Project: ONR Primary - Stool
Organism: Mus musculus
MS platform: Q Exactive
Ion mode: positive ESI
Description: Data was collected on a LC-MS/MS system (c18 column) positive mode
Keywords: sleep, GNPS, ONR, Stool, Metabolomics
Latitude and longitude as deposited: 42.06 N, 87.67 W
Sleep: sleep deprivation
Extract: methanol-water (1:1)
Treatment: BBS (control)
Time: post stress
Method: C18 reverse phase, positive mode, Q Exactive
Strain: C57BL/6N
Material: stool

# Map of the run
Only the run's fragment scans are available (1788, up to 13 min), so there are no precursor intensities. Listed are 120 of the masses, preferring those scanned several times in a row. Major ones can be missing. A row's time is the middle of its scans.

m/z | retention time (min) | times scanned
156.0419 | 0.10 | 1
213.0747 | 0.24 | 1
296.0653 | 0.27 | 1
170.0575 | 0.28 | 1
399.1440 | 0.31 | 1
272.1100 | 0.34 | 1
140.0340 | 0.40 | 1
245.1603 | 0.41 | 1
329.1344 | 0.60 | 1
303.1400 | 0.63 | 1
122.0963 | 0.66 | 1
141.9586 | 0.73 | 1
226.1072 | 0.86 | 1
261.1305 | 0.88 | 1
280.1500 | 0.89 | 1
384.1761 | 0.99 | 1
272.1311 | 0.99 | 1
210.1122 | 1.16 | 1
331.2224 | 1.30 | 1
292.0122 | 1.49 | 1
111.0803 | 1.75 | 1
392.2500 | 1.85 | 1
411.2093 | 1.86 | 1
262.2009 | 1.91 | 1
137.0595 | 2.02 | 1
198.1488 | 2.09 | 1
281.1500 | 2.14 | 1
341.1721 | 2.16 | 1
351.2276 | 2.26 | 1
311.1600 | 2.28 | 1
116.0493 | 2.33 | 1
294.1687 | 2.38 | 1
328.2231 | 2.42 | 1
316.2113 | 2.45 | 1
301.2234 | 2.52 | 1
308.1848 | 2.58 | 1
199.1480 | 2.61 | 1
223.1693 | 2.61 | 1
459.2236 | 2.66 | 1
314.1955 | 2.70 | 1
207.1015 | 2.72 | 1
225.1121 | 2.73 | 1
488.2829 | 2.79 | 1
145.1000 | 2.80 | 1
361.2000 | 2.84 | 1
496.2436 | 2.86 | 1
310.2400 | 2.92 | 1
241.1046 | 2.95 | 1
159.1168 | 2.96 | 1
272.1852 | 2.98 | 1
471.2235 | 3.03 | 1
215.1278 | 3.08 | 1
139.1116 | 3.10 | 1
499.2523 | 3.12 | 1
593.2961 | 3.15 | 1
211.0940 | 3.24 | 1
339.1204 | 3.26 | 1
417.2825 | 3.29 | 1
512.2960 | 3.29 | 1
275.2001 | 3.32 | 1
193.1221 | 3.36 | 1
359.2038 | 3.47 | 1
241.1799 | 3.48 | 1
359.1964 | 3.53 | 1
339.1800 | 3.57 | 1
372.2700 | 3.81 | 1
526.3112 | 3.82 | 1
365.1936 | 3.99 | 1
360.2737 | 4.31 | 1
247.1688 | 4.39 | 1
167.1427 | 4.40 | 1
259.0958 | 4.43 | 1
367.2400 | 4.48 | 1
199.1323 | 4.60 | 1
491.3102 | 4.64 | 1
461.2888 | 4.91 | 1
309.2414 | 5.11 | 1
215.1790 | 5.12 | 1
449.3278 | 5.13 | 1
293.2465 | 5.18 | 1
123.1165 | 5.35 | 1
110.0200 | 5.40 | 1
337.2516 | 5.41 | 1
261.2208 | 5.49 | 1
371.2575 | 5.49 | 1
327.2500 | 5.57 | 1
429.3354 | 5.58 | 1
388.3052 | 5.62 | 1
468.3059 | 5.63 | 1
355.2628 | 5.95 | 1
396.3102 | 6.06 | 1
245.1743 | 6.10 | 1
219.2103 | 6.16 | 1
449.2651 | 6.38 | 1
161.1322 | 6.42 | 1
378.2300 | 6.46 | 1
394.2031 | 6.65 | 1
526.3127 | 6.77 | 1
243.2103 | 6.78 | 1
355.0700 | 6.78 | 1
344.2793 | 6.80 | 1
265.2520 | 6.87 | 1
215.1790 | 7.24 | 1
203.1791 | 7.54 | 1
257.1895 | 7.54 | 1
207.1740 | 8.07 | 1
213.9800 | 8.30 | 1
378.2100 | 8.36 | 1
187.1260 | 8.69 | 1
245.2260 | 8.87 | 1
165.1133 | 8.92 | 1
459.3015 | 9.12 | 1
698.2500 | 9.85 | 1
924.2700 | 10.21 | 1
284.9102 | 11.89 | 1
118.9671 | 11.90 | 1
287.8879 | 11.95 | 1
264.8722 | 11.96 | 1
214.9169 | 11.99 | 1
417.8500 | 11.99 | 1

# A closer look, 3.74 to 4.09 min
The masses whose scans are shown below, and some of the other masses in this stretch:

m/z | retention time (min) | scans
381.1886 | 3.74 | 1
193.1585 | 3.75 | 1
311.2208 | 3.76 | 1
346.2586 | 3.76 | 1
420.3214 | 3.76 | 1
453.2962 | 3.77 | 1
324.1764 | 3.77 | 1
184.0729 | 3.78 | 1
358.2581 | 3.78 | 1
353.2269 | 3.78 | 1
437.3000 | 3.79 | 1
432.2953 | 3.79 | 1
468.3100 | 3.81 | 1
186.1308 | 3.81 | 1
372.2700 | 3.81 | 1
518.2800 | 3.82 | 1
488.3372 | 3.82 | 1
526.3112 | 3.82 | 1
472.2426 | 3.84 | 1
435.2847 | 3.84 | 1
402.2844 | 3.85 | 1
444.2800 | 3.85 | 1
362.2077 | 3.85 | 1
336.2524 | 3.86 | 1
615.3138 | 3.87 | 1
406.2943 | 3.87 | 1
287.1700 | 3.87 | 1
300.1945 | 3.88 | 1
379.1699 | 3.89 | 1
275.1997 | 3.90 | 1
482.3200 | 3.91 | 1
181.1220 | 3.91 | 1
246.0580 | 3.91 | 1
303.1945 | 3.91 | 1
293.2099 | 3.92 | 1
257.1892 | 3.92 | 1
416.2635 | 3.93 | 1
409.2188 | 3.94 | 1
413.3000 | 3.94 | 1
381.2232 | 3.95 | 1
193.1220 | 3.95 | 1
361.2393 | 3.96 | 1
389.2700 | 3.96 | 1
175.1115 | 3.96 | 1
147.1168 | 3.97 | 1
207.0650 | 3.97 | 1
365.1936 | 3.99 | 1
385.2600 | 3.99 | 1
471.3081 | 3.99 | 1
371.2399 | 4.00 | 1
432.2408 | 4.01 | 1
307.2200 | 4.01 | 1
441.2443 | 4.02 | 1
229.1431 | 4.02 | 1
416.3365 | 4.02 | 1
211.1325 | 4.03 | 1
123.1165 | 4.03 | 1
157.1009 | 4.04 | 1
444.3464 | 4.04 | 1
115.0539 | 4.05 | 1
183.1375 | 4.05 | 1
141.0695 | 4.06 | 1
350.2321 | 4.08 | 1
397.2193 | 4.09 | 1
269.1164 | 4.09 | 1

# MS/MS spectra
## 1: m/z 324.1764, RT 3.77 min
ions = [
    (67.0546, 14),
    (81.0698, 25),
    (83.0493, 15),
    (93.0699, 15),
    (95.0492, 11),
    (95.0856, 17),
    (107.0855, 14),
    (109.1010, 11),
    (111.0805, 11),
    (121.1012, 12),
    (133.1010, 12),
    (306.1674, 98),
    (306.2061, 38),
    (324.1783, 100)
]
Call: Low-mass fragments fit 133.1010 C10H13+, 121.1012 C9H13+, 111.0805 C7H11O+, 109.1010 C8H13+, 107.0855 C8H11+, 95.0856 C7H11+, 95.0492 C6H7O+, 93.0699 C7H9+, 83.0493 C5H7O+, 81.0698 C6H9+, 67.0546 C5H7+. Formula: undetermined. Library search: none.

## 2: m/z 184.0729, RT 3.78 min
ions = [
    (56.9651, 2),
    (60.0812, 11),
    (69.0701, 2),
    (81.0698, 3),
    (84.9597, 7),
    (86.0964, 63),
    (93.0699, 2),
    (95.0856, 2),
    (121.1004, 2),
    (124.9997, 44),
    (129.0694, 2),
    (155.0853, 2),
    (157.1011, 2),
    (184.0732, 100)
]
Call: Composition C5H15NO4P+; not identified further. Estimated probability 1.00.
Peak formulas, by exact mass: 60.0812: C3H10N+ (C2H5O4P lost); 86.0964: C5H12N+ (H3PO4 lost); 124.9997: C2H6O4P+ (C3H9N lost); 184.0732: C5H15NO4P+ (precursor)
Candidates for C5H14NO4P [M]+, with the chance of each: Phosphocholine, C[N+](C)(C)CCOP(=O)([O-])O 0.47; none of these 0.53

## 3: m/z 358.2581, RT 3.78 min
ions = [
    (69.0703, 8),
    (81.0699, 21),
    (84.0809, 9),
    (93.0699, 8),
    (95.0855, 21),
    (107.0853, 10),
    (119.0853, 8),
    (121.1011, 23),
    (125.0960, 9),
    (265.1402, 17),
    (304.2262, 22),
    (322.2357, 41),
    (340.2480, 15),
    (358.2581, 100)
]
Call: Tentative composition C19H36NO5+. Estimated probability 0.82.
Peak formulas, by exact mass: 69.0703: C5H9+; 81.0699: C6H9+; 84.0809: C5H10N+; 93.0699: C7H9+; 95.0855: C7H11+; 107.0853: C8H11+; 119.0853: C9H11+; 121.1011: C9H13+; 125.0960: C8H13O+; 304.2262: C19H30NO2+ (3 H2O lost); 340.2480: C19H34NO4+ (H2O lost); 358.2581: C19H36NO5+ (precursor)

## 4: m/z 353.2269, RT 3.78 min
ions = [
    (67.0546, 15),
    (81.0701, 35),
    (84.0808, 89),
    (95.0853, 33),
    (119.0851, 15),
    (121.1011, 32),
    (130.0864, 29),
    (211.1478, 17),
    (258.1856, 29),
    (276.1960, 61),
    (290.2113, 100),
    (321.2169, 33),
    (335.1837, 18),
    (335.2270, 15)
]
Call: Low-mass fragments fit 130.0864 C6H12NO2+, 121.1011 C9H13+, 119.0851 C9H11+, 95.0853 C7H11+, 84.0808 C5H10N+, 81.0701 C6H9+, 67.0546 C5H7+. Commonly read as 84.0808 (lysine or pipecolate immonium), though other structures fit. Formula: undetermined. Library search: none.

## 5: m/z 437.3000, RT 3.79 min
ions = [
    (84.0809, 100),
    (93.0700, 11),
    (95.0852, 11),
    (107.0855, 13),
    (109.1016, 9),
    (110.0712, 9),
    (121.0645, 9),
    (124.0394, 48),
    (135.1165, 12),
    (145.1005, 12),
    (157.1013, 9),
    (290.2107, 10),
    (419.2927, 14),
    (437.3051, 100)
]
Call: Low-mass fragments fit 157.1013 C12H13+, 145.1005 C11H13+, 135.1165 C10H15+, 124.0394 C6H6NO2+, 121.0645 C8H9O+, 110.0712 C5H8N3+, 109.1016 C8H13+, 107.0855 C8H11+, 95.0852 C7H11+, 93.0700 C7H9+, 84.0809 C5H10N+. Commonly read as 84.0809 (lysine or pipecolate immonium), though other structures fit. Formula: undetermined. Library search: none.

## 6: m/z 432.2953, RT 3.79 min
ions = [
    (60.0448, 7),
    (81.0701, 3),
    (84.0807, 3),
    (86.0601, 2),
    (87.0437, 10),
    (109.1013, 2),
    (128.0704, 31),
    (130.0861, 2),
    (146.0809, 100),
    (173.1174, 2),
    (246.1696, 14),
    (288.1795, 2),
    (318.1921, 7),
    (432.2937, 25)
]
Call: Tentative composition C22H42NO7+. A better scan would help confirm this. Estimated probability 0.66.
Peak formulas, by exact mass: 60.0448: C2H6NO+; 87.0437: C4H7O2+; 128.0704: C6H10NO2+; 146.0809: C6H12NO3+; 246.1696: C12H24NO4+ (C10H18O3 lost); 432.2937: C22H42NO7+ (precursor)

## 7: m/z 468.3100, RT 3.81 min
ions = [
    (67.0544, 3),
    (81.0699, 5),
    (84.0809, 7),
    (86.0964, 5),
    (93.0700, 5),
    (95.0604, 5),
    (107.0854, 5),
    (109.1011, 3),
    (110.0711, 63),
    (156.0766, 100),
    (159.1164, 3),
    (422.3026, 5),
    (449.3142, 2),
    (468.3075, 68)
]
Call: Tentative composition C29H42NO4+. A better scan would help confirm this.

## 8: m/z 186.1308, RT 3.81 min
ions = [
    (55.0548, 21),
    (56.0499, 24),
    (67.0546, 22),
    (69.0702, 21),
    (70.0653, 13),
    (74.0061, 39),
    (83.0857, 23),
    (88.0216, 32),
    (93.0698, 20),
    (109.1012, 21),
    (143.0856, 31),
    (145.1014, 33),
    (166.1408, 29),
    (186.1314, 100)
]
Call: Tentative composition C10H20NS+. Estimated probability 0.53.
Peak formulas, by exact mass: 55.0548: C4H7+ (C6H13NS lost); 56.0499: C3H6N+ (C7H14S lost); 67.0546: C5H7+ (C5H13NS lost); 69.0702: C5H9+ (C5H11NS lost); 70.0653: C4H8N+ (C6H12S lost); 74.0061: C2H4NS+ (C8H16 lost); 83.0857: C6H11+ (C4H9NS lost); 88.0216: C3H6NS+ (C7H14 lost); 93.0698: C7H9+; 109.1012: C8H13+ (C2H7NS lost); 186.1314: C10H20NS+ (precursor)

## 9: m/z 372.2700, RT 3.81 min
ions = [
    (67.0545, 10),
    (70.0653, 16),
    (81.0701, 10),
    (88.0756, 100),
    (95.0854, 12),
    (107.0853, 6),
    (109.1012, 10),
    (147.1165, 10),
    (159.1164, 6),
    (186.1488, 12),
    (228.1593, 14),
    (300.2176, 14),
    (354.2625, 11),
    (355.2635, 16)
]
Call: Low-mass fragments fit 159.1164 C12H15+, 147.1165 C11H15+, 109.1012 C8H13+, 107.0853 C8H11+, 95.0854 C7H11+, 88.0756 C4H10NO+, 81.0701 C6H9+, 70.0653 C4H8N+, 67.0545 C5H7+. Commonly read as 70.0653 (proline immonium), though other structures fit. Formula: undetermined. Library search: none.

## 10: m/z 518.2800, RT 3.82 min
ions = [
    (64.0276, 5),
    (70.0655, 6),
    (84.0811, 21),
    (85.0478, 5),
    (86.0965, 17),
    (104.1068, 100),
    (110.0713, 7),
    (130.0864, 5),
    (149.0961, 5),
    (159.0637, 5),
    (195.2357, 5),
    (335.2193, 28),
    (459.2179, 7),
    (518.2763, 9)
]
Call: Low-mass fragments fit 110.0713 C5H8N3+, 104.1068 C5H14NO+, 86.0965 C5H12N+, 84.0811 C5H10N+, 70.0655 C4H8N+. Commonly read as 104.1068 (choline), 86.0965 (leucine or isoleucine immonium), 84.0811 (lysine or pipecolate immonium), though other structures fit. Formula: undetermined. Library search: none.

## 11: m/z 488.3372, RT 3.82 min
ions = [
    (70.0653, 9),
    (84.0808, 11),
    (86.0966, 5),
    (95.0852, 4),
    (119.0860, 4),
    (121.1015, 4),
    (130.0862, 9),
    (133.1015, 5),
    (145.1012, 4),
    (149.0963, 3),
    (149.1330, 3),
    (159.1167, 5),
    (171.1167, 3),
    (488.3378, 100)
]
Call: Tentative composition C29H46NO5+. Estimated probability 0.55.
Peak formulas, by exact mass: 70.0653: C4H8N+; 84.0808: C5H10N+; 86.0966: C5H12N+; 95.0852: C7H11+; 119.0860: C9H11+; 121.1015: C9H13+; 130.0862: C6H12NO2+; 133.1015: C10H13+; 145.1012: C11H13+; 149.0963: C10H13O+; 149.1330: C11H17+; 159.1167: C12H15+; 171.1167: C13H15+; 488.3378: C29H46NO5+ (precursor)

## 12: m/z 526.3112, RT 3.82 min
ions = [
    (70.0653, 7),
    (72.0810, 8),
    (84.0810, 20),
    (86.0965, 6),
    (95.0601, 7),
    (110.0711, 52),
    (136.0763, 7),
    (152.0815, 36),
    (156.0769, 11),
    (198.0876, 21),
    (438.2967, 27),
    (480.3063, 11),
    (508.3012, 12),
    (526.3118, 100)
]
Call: Ion C26H44N3O8+, likely [M+H]+ of C26H43N3O8; structure open. A better scan would help confirm this. Estimated probability 0.87.
Peak formulas, by exact mass: 70.0653: C4H8N+; 72.0810: C4H10N+; 84.0810: C5H10N+; 86.0965: C5H12N+; 95.0601: C5H7N2+; 110.0711: C5H8N3+; 136.0763: C8H10NO+; 152.0815: C7H10N3O+; 156.0769: C6H10N3O2+; 198.0876: C8H12N3O3+; 438.2967: C23H40N3O5+ (C3H4O3 lost); 480.3063: C25H42N3O6+ (CH2O2 lost); 508.3012: C26H42N3O7+ (H2O lost); 526.3118: C26H44N3O8+ (precursor)

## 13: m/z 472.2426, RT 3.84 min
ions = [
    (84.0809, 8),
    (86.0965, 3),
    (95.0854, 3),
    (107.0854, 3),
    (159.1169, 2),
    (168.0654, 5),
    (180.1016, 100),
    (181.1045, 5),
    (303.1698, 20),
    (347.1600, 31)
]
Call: Tentative composition C25H34N3O6+. Another ion of the same compound would help confirm this. Estimated probability 0.75.
Peak formulas, by exact mass: 84.0809: C5H10N+; 168.0654: C8H10NO3+; 180.1016: C10H14NO2+; 303.1698: C17H23N2O3+ (C8H11NO3 lost); 347.1600: C18H23N2O5+ (C7H11NO lost)

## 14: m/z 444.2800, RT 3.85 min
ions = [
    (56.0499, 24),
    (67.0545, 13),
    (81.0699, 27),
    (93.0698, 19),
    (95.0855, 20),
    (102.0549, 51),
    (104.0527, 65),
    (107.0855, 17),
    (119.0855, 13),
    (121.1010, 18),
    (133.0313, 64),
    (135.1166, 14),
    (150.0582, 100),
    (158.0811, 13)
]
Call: Low-mass fragments fit 158.0811 C7H12NO3+, 135.1166 C10H15+, 121.1010 C9H13+, 119.0855 C9H11+, 107.0855 C8H11+, 102.0549 C4H8NO2+, 95.0855 C7H11+, 93.0698 C7H9+, 81.0699 C6H9+, 67.0545 C5H7+, 56.0499 C3H6N+. Formula: undetermined. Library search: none.

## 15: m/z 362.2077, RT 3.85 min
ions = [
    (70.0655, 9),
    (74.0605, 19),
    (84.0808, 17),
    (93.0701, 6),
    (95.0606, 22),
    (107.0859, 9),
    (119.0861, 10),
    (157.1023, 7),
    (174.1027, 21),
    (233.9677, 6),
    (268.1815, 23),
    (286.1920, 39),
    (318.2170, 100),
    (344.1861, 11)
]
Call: Low-mass fragments fit 107.0859 C8H11+, 95.0606 C5H7N2+, 93.0701 C7H9+, 84.0808 C5H10N+, 74.0605 C3H8NO+, 70.0655 C4H8N+. Commonly read as 84.0808 (lysine or pipecolate immonium), though other structures fit. Formula: undetermined. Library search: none.

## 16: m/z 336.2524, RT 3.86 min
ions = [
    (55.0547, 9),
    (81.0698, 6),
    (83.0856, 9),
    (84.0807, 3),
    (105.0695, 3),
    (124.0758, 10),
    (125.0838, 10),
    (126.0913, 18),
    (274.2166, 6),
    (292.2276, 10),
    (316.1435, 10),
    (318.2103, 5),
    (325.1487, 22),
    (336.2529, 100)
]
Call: Ion C20H34NO3+, likely [M+H]+ of C20H33NO3; structure open. Estimated probability 0.80.
Peak formulas, by exact mass: 55.0547: C4H7+; 81.0698: C6H9+; 83.0856: C6H11+; 84.0807: C5H10N+; 105.0695: C8H9+; 124.0758: C7H10NO+; 126.0913: C7H12NO+; 274.2166: C18H28NO+ (C2H6O2 lost); 292.2276: C18H30NO2+ (C2H4O lost); 336.2529: C20H34NO3+ (precursor)

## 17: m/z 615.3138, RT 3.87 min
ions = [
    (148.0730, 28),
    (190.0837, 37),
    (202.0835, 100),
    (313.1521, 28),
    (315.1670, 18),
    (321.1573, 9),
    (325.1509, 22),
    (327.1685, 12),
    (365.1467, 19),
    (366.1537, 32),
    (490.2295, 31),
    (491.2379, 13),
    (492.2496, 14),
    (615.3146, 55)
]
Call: Tentatively Urobilinogen, CCC1=C(C)C(Cc2[nH]c(Cc3[nH]c(CC4NC(=O)C(C)=C4CC)c(C)c3CCC(=O)O)c(CCC(=O)O)c2C)NC1=O (C33H44N4O6, [M+Na]+). Estimated probability 0.64. Likely class: Tetrapyrroles and derivatives.
Peak formulas, by exact mass: 148.0730: C7H11NNaO+; 190.0837: C9H13NNaO2+; 202.0835: C10H13NNaO2+; 313.1521: C16H22N2NaO3+; 321.1573: C18H22N2NaO2+; 327.1685: C17H24N2NaO3+; 365.1467: C19H22N2NaO4+; 490.2295: C26H33N3NaO5+ (C7H11NO lost); 615.3146: C33H44N4NaO6+ (precursor)
Candidates for C33H44N4O6 [M+Na]+, with the chance of each: Urobilinogen, CCC1=C(C)C(Cc2[nH]c(Cc3[nH]c(CC4NC(=O)C(C)=C4CC)c(C)c3CCC(=O)O)c(CCC(=O)O)c2C)NC1=O 0.64; CCC1=C(C)C(Cc2[nH]c(Cc3[nH]c(CC4NC(=O)C(CC)=C4C)c(C)c3CCC(=O)O)c(CCC(=O)O)c2C)NC1=O 0.04; none of these 0.32

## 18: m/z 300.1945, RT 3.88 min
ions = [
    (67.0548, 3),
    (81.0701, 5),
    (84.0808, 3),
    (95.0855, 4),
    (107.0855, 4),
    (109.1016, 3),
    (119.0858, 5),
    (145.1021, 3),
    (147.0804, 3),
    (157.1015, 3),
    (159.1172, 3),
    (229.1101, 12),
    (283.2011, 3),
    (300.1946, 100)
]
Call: Tentative composition C19H26NO2+. Estimated probability 0.55.
Peak formulas, by exact mass: 67.0548: C5H7+; 81.0701: C6H9+; 84.0808: C5H10N+; 95.0855: C7H11+; 107.0855: C8H11+ (C11H15NO2 lost); 109.1016: C8H13+ (C11H13NO2 lost); 119.0858: C9H11+ (C10H15NO2 lost); 147.0804: C10H11O+ (C9H15NO lost); 157.1015: C12H13+ (C7H13NO2 lost); 159.1172: C12H15+ (C7H11NO2 lost); 229.1101: C14H15NO2+•; 300.1946: C19H26NO2+ (precursor)

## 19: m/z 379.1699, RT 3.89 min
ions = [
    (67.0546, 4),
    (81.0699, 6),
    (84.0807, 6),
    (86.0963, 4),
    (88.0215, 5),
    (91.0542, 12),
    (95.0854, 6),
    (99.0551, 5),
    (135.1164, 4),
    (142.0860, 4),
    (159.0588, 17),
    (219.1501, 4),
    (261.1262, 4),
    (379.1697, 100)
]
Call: Low-mass fragments fit 142.0860 C7H12NO2+, 135.1164 C10H15+, 99.0551 C4H7N2O+, 95.0854 C7H11+, 91.0542 C7H7+, 86.0963 C5H12N+, 84.0807 C5H10N+, 81.0699 C6H9+, 67.0546 C5H7+. Commonly read as 91.0542 (benzyl or tropylium), 86.0963 (leucine or isoleucine immonium), 84.0807 (lysine or pipecolate immonium), though other structures fit. Formula: undetermined. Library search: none.

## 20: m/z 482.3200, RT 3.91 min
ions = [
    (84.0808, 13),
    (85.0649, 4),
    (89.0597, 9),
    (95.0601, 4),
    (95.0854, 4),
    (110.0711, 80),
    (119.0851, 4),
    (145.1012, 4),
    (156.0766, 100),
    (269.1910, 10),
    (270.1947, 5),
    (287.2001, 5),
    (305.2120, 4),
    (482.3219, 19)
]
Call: Low-mass fragments fit 156.0766 C6H10N3O2+, 110.0711 C5H8N3+, 89.0597 C4H9O2+, 84.0808 C5H10N+. Commonly read as 110.0711 (histidine immonium), though other structures fit. Formula: undetermined. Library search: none.

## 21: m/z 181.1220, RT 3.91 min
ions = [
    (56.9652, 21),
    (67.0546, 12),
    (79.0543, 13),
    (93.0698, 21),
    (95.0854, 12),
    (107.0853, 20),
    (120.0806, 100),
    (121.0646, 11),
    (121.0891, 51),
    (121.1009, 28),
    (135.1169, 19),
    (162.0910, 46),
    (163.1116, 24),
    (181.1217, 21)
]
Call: Neutral losses: H2O to 163.1116, CH2O2 to 135.1169, C2H4O2 to 121.1009. Low-mass fragments fit 163.1116 C11H15O+, 135.1169 C10H15+, 121.1009 C9H13+, 121.0646 C8H9O+, 120.0806 C8H10N+, 107.0853 C8H11+, 95.0854 C7H11+, 93.0698 C7H9+, 79.0543 C6H7+, 67.0546 C5H7+. Commonly read as 120.0806 (phenylalanine immonium), though other structures fit. Formula: undetermined. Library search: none.

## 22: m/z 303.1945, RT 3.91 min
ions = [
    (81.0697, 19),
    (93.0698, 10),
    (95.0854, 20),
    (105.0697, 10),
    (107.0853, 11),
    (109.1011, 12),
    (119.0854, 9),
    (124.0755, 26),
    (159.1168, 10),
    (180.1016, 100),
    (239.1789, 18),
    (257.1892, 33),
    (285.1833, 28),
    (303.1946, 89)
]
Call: Composition C19H27O3+; not identified further. A better scan would help confirm this.

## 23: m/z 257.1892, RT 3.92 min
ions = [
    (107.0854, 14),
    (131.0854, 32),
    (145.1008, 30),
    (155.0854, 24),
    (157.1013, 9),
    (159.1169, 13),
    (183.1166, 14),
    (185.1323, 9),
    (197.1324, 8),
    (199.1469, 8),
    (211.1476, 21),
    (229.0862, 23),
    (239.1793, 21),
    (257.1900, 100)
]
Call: Neutral losses: H2O to 239.1793, C2H6O to 211.1476. Low-mass fragments fit 159.1169 C12H15+, 157.1013 C12H13+, 155.0854 C12H11+, 145.1008 C11H13+, 131.0854 C10H11+, 107.0854 C8H11+. Formula: undetermined. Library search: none.

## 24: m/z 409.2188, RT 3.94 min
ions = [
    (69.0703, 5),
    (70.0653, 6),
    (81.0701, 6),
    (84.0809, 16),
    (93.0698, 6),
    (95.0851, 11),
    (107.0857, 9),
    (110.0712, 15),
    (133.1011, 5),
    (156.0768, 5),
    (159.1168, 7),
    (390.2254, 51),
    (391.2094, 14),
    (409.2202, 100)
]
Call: Neutral losses: H2O to 391.2094. Low-mass fragments fit 159.1168 C12H15+, 156.0768 C6H10N3O2+, 133.1011 C10H13+, 110.0712 C5H8N3+, 107.0857 C8H11+, 95.0851 C7H11+, 93.0698 C7H9+, 84.0809 C5H10N+, 81.0701 C6H9+, 70.0653 C4H8N+, 69.0703 C5H9+. Commonly read as 110.0712 (histidine immonium), 84.0809 (lysine or pipecolate immonium), though other structures fit. Formula: undetermined. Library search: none.

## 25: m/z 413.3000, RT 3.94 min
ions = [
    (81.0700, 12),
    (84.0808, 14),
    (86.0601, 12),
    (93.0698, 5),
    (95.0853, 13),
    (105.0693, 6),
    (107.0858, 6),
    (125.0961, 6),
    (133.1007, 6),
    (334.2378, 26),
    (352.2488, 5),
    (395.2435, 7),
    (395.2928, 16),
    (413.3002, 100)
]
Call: Tentative composition C22H41N2O5+. A better scan would help confirm this. Estimated probability 0.79.
Peak formulas, by exact mass: 81.0700: C6H9+; 84.0808: C5H10N+; 86.0601: C4H8NO+; 93.0698: C7H9+; 95.0853: C7H11+; 105.0693: C8H9+; 107.0858: C8H11+; 125.0961: C8H13O+; 133.1007: C10H13+; 334.2378: C20H32NO3+; 352.2488: C20H34NO4+ (C2H7NO lost); 413.3002: C22H41N2O5+ (precursor)

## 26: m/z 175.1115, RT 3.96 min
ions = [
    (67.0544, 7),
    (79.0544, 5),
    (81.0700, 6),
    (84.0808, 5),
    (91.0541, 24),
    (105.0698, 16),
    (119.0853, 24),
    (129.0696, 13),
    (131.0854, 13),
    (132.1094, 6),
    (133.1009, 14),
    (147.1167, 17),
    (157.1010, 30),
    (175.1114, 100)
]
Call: Neutral losses: H2O to 157.1010, CO to 147.1167, C2H2O to 133.1009, C2H6O to 129.0696. Low-mass fragments fit 157.1010 C12H13+, 147.1167 C11H15+, 133.1009 C10H13+, 131.0854 C10H11+, 129.0696 C10H9+, 119.0853 C9H11+, 105.0698 C8H9+, 91.0541 C7H7+, 81.0700 C6H9+, 79.0544 C6H7+, 67.0544 C5H7+. Commonly read as 91.0541 (benzyl or tropylium), though other structures fit. Formula: undetermined. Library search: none.

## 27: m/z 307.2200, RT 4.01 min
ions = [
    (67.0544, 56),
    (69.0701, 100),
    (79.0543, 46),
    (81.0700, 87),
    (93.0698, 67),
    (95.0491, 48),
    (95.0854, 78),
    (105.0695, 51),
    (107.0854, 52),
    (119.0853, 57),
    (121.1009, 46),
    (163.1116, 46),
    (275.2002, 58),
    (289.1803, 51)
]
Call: Low-mass fragments fit 121.1009 C9H13+, 119.0853 C9H11+, 107.0854 C8H11+, 105.0695 C8H9+, 95.0854 C7H11+, 95.0491 C6H7O+, 93.0698 C7H9+, 81.0700 C6H9+, 79.0543 C6H7+, 69.0701 C5H9+, 67.0544 C5H7+. Formula: undetermined. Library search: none.

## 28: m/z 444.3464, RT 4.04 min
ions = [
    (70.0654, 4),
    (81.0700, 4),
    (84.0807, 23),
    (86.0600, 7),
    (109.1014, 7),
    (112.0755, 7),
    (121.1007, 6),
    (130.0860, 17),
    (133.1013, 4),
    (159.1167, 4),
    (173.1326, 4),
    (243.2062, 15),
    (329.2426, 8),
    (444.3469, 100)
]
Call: Low-mass fragments fit 173.1326 C13H17+, 159.1167 C12H15+, 133.1013 C10H13+, 130.0860 C6H12NO2+, 121.1007 C9H13+, 112.0755 C6H10NO+, 109.1014 C8H13+, 86.0600 C4H8NO+, 84.0807 C5H10N+, 81.0700 C6H9+, 70.0654 C4H8N+. Commonly read as 84.0807 (lysine or pipecolate immonium), 70.0654 (proline immonium), though other structures fit. Formula: undetermined. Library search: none.

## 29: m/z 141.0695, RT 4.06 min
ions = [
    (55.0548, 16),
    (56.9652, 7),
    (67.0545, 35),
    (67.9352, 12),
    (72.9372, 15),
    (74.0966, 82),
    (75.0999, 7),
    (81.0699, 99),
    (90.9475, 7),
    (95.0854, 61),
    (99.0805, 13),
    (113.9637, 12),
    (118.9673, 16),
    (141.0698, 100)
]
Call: Tentative composition C11H9+.

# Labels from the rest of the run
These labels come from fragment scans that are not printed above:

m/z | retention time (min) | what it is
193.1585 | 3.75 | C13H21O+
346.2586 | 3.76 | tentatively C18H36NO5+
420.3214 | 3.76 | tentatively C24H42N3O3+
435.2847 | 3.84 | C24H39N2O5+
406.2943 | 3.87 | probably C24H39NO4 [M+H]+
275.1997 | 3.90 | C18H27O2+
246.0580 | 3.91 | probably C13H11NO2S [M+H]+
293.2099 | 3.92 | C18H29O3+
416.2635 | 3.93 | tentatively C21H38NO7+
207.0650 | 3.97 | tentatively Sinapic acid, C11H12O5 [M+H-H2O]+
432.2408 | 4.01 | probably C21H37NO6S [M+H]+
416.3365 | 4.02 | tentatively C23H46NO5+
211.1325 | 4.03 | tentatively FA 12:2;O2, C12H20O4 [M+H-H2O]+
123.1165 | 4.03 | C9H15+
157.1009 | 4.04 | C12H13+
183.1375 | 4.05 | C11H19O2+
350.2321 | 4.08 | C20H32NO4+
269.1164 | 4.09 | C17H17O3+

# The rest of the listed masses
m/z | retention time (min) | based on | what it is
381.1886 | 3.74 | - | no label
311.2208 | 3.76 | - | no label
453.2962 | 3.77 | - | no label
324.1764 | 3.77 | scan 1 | no label
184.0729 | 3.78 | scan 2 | C5H15NO4P+
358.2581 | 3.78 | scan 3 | tentatively C19H36NO5+
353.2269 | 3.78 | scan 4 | no label
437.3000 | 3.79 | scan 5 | no label
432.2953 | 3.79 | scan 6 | tentatively C22H42NO7+
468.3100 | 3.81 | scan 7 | tentatively C29H42NO4+
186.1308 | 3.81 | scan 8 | tentatively C10H20NS+
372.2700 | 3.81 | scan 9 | no label
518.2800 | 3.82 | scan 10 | no label
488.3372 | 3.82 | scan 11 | tentatively C29H46NO5+
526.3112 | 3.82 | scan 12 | probably C26H43N3O8 [M+H]+
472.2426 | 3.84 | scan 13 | tentatively C25H34N3O6+
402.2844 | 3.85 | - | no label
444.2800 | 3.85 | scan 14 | no label
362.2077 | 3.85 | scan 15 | no label
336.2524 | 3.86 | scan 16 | probably C20H33NO3 [M+H]+
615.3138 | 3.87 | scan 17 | tentatively Urobilinogen, C33H44N4O6 [M+Na]+
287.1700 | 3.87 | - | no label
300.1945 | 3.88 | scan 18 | tentatively C19H26NO2+
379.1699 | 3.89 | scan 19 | no label
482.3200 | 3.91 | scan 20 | no label
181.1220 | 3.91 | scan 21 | no label
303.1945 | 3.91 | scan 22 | probably C19H27O3+
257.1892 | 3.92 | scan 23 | no label
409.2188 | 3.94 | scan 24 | no label
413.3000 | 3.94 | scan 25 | tentatively C22H41N2O5+
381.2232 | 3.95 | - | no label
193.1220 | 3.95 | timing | probably [M+H-2H2O]+ of the molecule that gives 211.1325 (tentatively FA 12:2;O2)
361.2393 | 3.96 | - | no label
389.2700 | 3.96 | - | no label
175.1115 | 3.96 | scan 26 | no label
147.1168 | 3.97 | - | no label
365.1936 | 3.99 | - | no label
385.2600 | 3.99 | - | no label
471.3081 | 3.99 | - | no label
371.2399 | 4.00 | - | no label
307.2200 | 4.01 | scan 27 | no label
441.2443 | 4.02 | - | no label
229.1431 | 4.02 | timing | probably [M+H]+ of the molecule that gives 211.1325 (tentatively FA 12:2;O2)
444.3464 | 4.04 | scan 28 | no label
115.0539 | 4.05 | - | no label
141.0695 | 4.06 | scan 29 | tentatively C11H9+
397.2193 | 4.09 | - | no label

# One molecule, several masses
- At 4.03 min, 3 masses probably come from one molecule, tentatively FA 12:2;O2 (C12H20O4): 211.1325 [M+H-H2O]+, 229.1431 [M+H]+ and 193.1220 [M+H-2H2O]+.